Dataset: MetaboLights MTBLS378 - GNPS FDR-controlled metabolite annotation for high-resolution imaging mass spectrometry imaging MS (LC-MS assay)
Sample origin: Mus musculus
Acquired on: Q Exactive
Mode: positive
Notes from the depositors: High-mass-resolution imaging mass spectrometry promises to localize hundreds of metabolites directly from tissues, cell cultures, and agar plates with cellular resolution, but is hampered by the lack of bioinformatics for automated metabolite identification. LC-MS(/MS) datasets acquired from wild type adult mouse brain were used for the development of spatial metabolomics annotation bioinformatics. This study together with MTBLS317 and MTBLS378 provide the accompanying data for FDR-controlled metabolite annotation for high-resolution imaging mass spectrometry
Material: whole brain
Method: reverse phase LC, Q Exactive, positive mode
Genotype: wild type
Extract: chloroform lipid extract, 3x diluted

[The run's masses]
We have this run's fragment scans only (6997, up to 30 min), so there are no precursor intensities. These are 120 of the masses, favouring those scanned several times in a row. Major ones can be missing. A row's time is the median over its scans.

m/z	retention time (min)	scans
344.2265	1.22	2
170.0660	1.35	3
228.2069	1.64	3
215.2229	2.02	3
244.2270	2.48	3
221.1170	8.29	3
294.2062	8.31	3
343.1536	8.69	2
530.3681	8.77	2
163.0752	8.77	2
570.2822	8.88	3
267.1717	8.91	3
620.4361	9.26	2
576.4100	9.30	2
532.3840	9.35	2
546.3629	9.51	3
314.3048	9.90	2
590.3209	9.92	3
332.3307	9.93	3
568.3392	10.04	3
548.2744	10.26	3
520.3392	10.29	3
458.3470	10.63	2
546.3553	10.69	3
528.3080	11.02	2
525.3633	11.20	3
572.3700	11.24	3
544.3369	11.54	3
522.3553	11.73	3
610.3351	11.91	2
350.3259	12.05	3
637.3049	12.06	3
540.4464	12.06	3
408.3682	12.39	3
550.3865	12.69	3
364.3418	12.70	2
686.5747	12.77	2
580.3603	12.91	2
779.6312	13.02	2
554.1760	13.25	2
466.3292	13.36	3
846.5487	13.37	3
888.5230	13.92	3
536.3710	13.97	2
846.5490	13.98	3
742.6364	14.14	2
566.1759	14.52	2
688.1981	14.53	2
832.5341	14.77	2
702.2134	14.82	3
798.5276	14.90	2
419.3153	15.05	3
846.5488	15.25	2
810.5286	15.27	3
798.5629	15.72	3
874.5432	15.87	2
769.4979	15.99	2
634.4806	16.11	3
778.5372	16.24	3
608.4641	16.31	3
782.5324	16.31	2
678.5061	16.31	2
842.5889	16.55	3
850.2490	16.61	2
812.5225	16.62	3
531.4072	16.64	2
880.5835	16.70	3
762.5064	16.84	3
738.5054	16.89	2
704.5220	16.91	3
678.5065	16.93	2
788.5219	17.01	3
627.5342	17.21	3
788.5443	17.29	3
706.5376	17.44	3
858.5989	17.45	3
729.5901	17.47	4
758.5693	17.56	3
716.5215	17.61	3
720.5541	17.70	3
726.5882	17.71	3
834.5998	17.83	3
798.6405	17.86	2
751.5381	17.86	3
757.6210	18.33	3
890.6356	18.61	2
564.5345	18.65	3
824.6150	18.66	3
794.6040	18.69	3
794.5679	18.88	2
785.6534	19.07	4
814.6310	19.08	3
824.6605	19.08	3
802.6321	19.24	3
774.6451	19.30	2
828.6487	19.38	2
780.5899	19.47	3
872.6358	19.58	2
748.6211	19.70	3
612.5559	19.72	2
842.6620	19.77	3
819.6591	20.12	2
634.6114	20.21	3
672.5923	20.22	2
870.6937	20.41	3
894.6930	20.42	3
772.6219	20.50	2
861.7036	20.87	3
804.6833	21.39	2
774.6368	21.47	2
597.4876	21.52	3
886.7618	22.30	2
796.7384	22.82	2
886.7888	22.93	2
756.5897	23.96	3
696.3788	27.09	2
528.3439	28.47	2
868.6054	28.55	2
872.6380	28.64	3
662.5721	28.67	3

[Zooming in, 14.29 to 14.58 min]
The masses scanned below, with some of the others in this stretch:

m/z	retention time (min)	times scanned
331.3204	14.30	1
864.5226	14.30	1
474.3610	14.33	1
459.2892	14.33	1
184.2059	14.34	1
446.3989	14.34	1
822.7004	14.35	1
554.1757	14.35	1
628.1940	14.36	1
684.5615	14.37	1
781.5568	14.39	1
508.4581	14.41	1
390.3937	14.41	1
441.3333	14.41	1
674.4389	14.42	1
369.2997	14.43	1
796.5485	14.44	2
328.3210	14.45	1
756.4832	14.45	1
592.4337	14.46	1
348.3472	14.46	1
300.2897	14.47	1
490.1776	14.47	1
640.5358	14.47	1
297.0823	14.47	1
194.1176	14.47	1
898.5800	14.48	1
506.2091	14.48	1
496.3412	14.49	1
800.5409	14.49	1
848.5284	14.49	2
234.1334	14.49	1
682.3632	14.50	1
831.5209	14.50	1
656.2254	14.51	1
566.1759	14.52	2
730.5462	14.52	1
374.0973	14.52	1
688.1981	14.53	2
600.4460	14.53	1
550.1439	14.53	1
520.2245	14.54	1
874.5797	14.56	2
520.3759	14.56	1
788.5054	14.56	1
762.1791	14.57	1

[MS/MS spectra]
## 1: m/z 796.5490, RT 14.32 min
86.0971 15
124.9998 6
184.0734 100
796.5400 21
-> Ion C44H79NO9P+, likely [M+H]+ of C44H78NO9P; structure open. Confidence 0.80. Class: Glycerophospholipids.
Peak formulas, by exact mass: 124.9998 = C2H6O4P+ | 86.0971 = C5H12N+

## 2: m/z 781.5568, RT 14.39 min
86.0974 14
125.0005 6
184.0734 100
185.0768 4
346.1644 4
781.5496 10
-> Tentatively the lipid PC 36:5 (C44H78NO8P, [M+H]+). What was isolated is the M+1 isotope of that ion. Confidence 0.68.

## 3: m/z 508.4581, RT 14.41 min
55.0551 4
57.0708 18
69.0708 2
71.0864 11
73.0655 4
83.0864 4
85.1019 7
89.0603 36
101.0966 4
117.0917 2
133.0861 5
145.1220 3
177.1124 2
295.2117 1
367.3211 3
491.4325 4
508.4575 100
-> Ion C28H62NO6+, likely [M+NH4]+ of C28H58O6; structure open. Confidence 0.92. Class: Organooxygen compounds.
Ranked candidates for C28H58O6 [M+NH4]+: 2-[2-[2-[2-(2-octadecoxyethoxy)ethoxy]ethoxy]ethoxy]ethanol, CCCCCCCCCCCCCCCCCCOCCOCCOCCOCCOCCO: 49% | something else: 51%
Peak formulas, by exact mass: 508.4575 = C28H62NO6+ (precursor) | 491.4325 = C28H59O6+ (loss of NH3) | 295.2117 = C14H31O6+ | 145.1220 = C8H17O2+ | 117.0917 = C6H13O2+ | 101.0966 = C6H13O+ | 85.1019 = C6H13+ | 83.0864 = C6H11+ | 73.0655 = C4H9O+ | 71.0864 = C5H11+ | 69.0708 = C5H9+ | 57.0708 = C4H9+ | 55.0551 = C4H7+

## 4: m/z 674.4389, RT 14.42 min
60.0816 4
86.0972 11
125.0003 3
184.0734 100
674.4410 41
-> Best ion formula, uncertain: C35H65NO9P+. Confidence 0.90. Class: Glycerophospholipids.
Peak formulas, by exact mass: 674.4410 = C35H65NO9P+ (precursor) | 86.0972 = C5H12N+ | 60.0816 = C3H10N+

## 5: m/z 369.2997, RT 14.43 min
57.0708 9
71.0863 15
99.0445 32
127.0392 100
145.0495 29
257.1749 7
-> Ion C22H41O4+, likely [M+H]+ of C22H40O4; structure open. Confidence 0.97. Class: Fatty Acyls.
Peak formulas, by exact mass: 257.1749 = C14H25O4+ (loss of C8H16) | 145.0495 = C6H9O4+ | 127.0392 = C6H7O3+ | 99.0445 = C5H7O2+ | 71.0863 = C5H11+ | 57.0708 = C4H9+

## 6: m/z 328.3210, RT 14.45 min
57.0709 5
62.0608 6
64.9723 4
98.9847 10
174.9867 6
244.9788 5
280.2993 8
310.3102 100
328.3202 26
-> Composition C20H42NO2+; not identified further.

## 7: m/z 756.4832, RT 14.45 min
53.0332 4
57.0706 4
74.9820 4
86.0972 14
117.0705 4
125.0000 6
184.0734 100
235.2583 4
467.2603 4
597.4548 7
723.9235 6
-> Probably PS 34:4, C40H70NO10P, as [M+H]+. Confidence 0.77.
Peak formulas, by exact mass: 597.4548 = C38H61O5+ | 125.0000 = C2H6O4P+ | 86.0972 = C5H12N+

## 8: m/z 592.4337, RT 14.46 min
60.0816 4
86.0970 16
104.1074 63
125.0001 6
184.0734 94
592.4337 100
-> Level 3: LPC 23:1 | C31H62NO7P | [M+H]+.
Peak formulas, by exact mass: 592.4337 = C31H63NO7P+ (precursor) | 125.0001 = C2H6O4P+ | 104.1074 = C5H14NO+ | 86.0970 = C5H12N+ | 60.0816 = C3H10N+

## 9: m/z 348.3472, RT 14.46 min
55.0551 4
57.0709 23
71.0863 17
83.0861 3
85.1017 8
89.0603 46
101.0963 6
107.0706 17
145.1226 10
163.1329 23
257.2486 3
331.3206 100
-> Ion C20H46NO3+, likely [M+NH4]+ of C20H42O3; structure open. Confidence 0.96. Class: Organooxygen compounds.
Ranked candidates for C20H42O3 [M+NH4]+: 1-[2-(2-butoxyethoxy)ethoxy]dodecane, CCCCCCCCCCCCOCCOCCOCCCC: 44% | something else: 56%
Peak formulas, by exact mass: 331.3206 = C20H43O3+ (loss of NH3) | 163.1329 = C8H19O3+ (loss of C12H27N) | 145.1226 = C8H17O2+ | 107.0706 = C4H11O3+ | 101.0963 = C6H13O+ | 85.1017 = C6H13+ | 71.0863 = C5H11+ | 57.0709 = C4H9+

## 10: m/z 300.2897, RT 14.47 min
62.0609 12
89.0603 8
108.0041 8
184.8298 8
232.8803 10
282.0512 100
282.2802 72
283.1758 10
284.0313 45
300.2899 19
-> Composition C18H38NO2+; not identified further.

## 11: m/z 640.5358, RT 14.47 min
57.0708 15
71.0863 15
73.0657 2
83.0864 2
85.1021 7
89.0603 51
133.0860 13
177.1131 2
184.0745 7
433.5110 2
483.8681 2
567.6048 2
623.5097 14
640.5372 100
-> [M+NH4]+ of C34H70O9; a weak lead is CCCCCCCCCCCCCCCCCCOCCOCCOCCOCCOCCOCCOCCOCCO or something close to it. Confidence 0.59. Class: Organooxygen compounds.
Peak formulas, by exact mass: 640.5372 = C34H74NO9+ (precursor) | 623.5097 = C34H71O9+ (loss of NH3) | 85.1021 = C6H13+ | 73.0657 = C4H9O+ | 71.0863 = C5H11+ | 57.0708 = C4H9+

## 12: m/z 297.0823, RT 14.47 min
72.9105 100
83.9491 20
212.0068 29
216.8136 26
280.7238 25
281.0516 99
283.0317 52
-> Best ion formula, uncertain: C12H13F3N2NaO2+. Much of the strong signal is not assigned to this ion.

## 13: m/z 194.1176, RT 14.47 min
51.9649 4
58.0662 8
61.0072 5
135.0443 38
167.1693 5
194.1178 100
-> Ion C11H16NO2+, likely [M+H]+ of C11H15NO2; structure open. Confidence 0.91.
Ranked candidates for C11H15NO2 [M+H]+: 1,3-Benzodioxolylbutanamine, CCC(N)Cc1ccc2c(c1)OCO2: 7% | CNC(C)Cc1cccc(C(=O)O)c1 (in silico): 6% | something else: 87%
Peak formulas, by exact mass: 194.1178 = C11H16NO2+ (precursor) | 135.0443 = C8H7O2+ (loss of C3H9N) | 58.0662 = C3H8N+ (loss of C8H8O2)

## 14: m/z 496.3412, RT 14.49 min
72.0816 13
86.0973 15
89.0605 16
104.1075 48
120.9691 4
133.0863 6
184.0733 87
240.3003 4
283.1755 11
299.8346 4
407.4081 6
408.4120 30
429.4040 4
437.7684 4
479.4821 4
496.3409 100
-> LPC 16:0, C24H50NO7P, [M+H]+; lysophosphatidylcholine by its class-specific fragments.
Peak formulas, by exact mass: 496.3409 = C24H51NO7P+ (precursor) | 120.9691 = C2H2O4P+ | 104.1075 = C5H14NO+ | 86.0973 = C5H12N+ | 72.0816 = C4H10N+

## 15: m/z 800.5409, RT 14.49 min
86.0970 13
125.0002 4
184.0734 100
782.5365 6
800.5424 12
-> Ion C43H79NO10P+, likely [M+H]+ of C43H78NO10P; structure open. Confidence 0.77. Class: Glycerophospholipids.
Peak formulas, by exact mass: 800.5424 = C43H79NO10P+ (precursor) | 782.5365 = C43H77NO9P+ (loss of H2O) | 86.0970 = C5H12N+

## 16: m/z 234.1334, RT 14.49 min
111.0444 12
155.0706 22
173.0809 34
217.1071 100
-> Composition C10H20NO5+; not identified further. Confidence 1.00.
Peak formulas, by exact mass: 217.1071 = C10H17O5+ (loss of NH3) | 173.0809 = C8H13O4+ (loss of C2H7NO) | 155.0706 = C8H11O3+ | 111.0444 = C6H7O2+

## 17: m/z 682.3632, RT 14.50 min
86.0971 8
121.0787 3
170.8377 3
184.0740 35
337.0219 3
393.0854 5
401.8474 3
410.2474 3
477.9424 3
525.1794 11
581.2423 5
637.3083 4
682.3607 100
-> Losses from the precursor: C2H7N to 637.3083. Fragments with one fitting formula: 86.0971 C5H12N+. Formula: undetermined. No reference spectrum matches.

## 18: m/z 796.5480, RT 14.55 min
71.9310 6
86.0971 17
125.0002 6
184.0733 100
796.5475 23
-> Ion C44H79NO9P+, likely [M+H]+ of C44H78NO9P; structure open. Confidence 0.79. Class: Glycerophospholipids.
Peak formulas, by exact mass: 796.5475 = C44H79NO9P+ (precursor) | 125.0002 = C2H6O4P+ | 86.0971 = C5H12N+

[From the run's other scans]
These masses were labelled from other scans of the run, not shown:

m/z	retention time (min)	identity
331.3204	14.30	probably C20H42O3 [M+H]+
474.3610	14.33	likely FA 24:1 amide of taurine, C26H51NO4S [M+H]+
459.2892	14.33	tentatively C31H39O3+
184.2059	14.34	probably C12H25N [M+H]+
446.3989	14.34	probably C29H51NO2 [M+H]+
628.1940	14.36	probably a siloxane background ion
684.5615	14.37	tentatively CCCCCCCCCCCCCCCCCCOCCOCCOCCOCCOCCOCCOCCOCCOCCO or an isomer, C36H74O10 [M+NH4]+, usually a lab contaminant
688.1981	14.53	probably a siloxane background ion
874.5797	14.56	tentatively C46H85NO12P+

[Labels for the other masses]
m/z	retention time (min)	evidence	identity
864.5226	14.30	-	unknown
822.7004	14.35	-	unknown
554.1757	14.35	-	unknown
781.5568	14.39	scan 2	perhaps an isotope peak of C44H79NO8P+
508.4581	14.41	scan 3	probably C28H58O6 [M+NH4]+
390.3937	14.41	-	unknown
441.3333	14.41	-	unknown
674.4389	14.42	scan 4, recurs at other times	tentatively C35H65NO9P+ (perhaps background, or a peak's tail)
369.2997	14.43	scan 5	probably C22H40O4 [M+H]+
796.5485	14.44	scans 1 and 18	probably C44H78NO9P [M+H]+
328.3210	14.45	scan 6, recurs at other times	probably C20H42NO2+ (perhaps background, or a peak's tail)
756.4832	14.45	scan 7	likely PS 34:4, C40H70NO10P [M+H]+
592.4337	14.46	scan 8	LPC 23:1, C31H62NO7P [M+H]+
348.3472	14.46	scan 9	probably C20H42O3 [M+NH4]+, in a PEG-type series, so probably a contaminant
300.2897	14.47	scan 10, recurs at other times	probably C18H38NO2+ (perhaps background, or a peak's tail)
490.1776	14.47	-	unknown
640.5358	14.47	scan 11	tentatively CCCCCCCCCCCCCCCCCCOCCOCCOCCOCCOCCOCCOCCOCCO or an isomer, C34H70O9 [M+NH4]+, usually a lab contaminant
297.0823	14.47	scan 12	tentatively C12H13F3N2NaO2+ (the spectrum may be mixed)
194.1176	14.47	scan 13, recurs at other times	probably C11H15NO2 [M+H]+ (perhaps background, or a peak's tail)
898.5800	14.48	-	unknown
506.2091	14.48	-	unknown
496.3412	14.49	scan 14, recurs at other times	LPC 16:0, C24H50NO7P [M+H]+ (perhaps background, or a peak's tail)
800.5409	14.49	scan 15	probably C43H78NO10P [M+H]+
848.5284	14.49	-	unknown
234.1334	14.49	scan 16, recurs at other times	C10H20NO5+ (perhaps background, or a peak's tail)
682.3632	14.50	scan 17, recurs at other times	unknown (perhaps background, or a peak's tail)
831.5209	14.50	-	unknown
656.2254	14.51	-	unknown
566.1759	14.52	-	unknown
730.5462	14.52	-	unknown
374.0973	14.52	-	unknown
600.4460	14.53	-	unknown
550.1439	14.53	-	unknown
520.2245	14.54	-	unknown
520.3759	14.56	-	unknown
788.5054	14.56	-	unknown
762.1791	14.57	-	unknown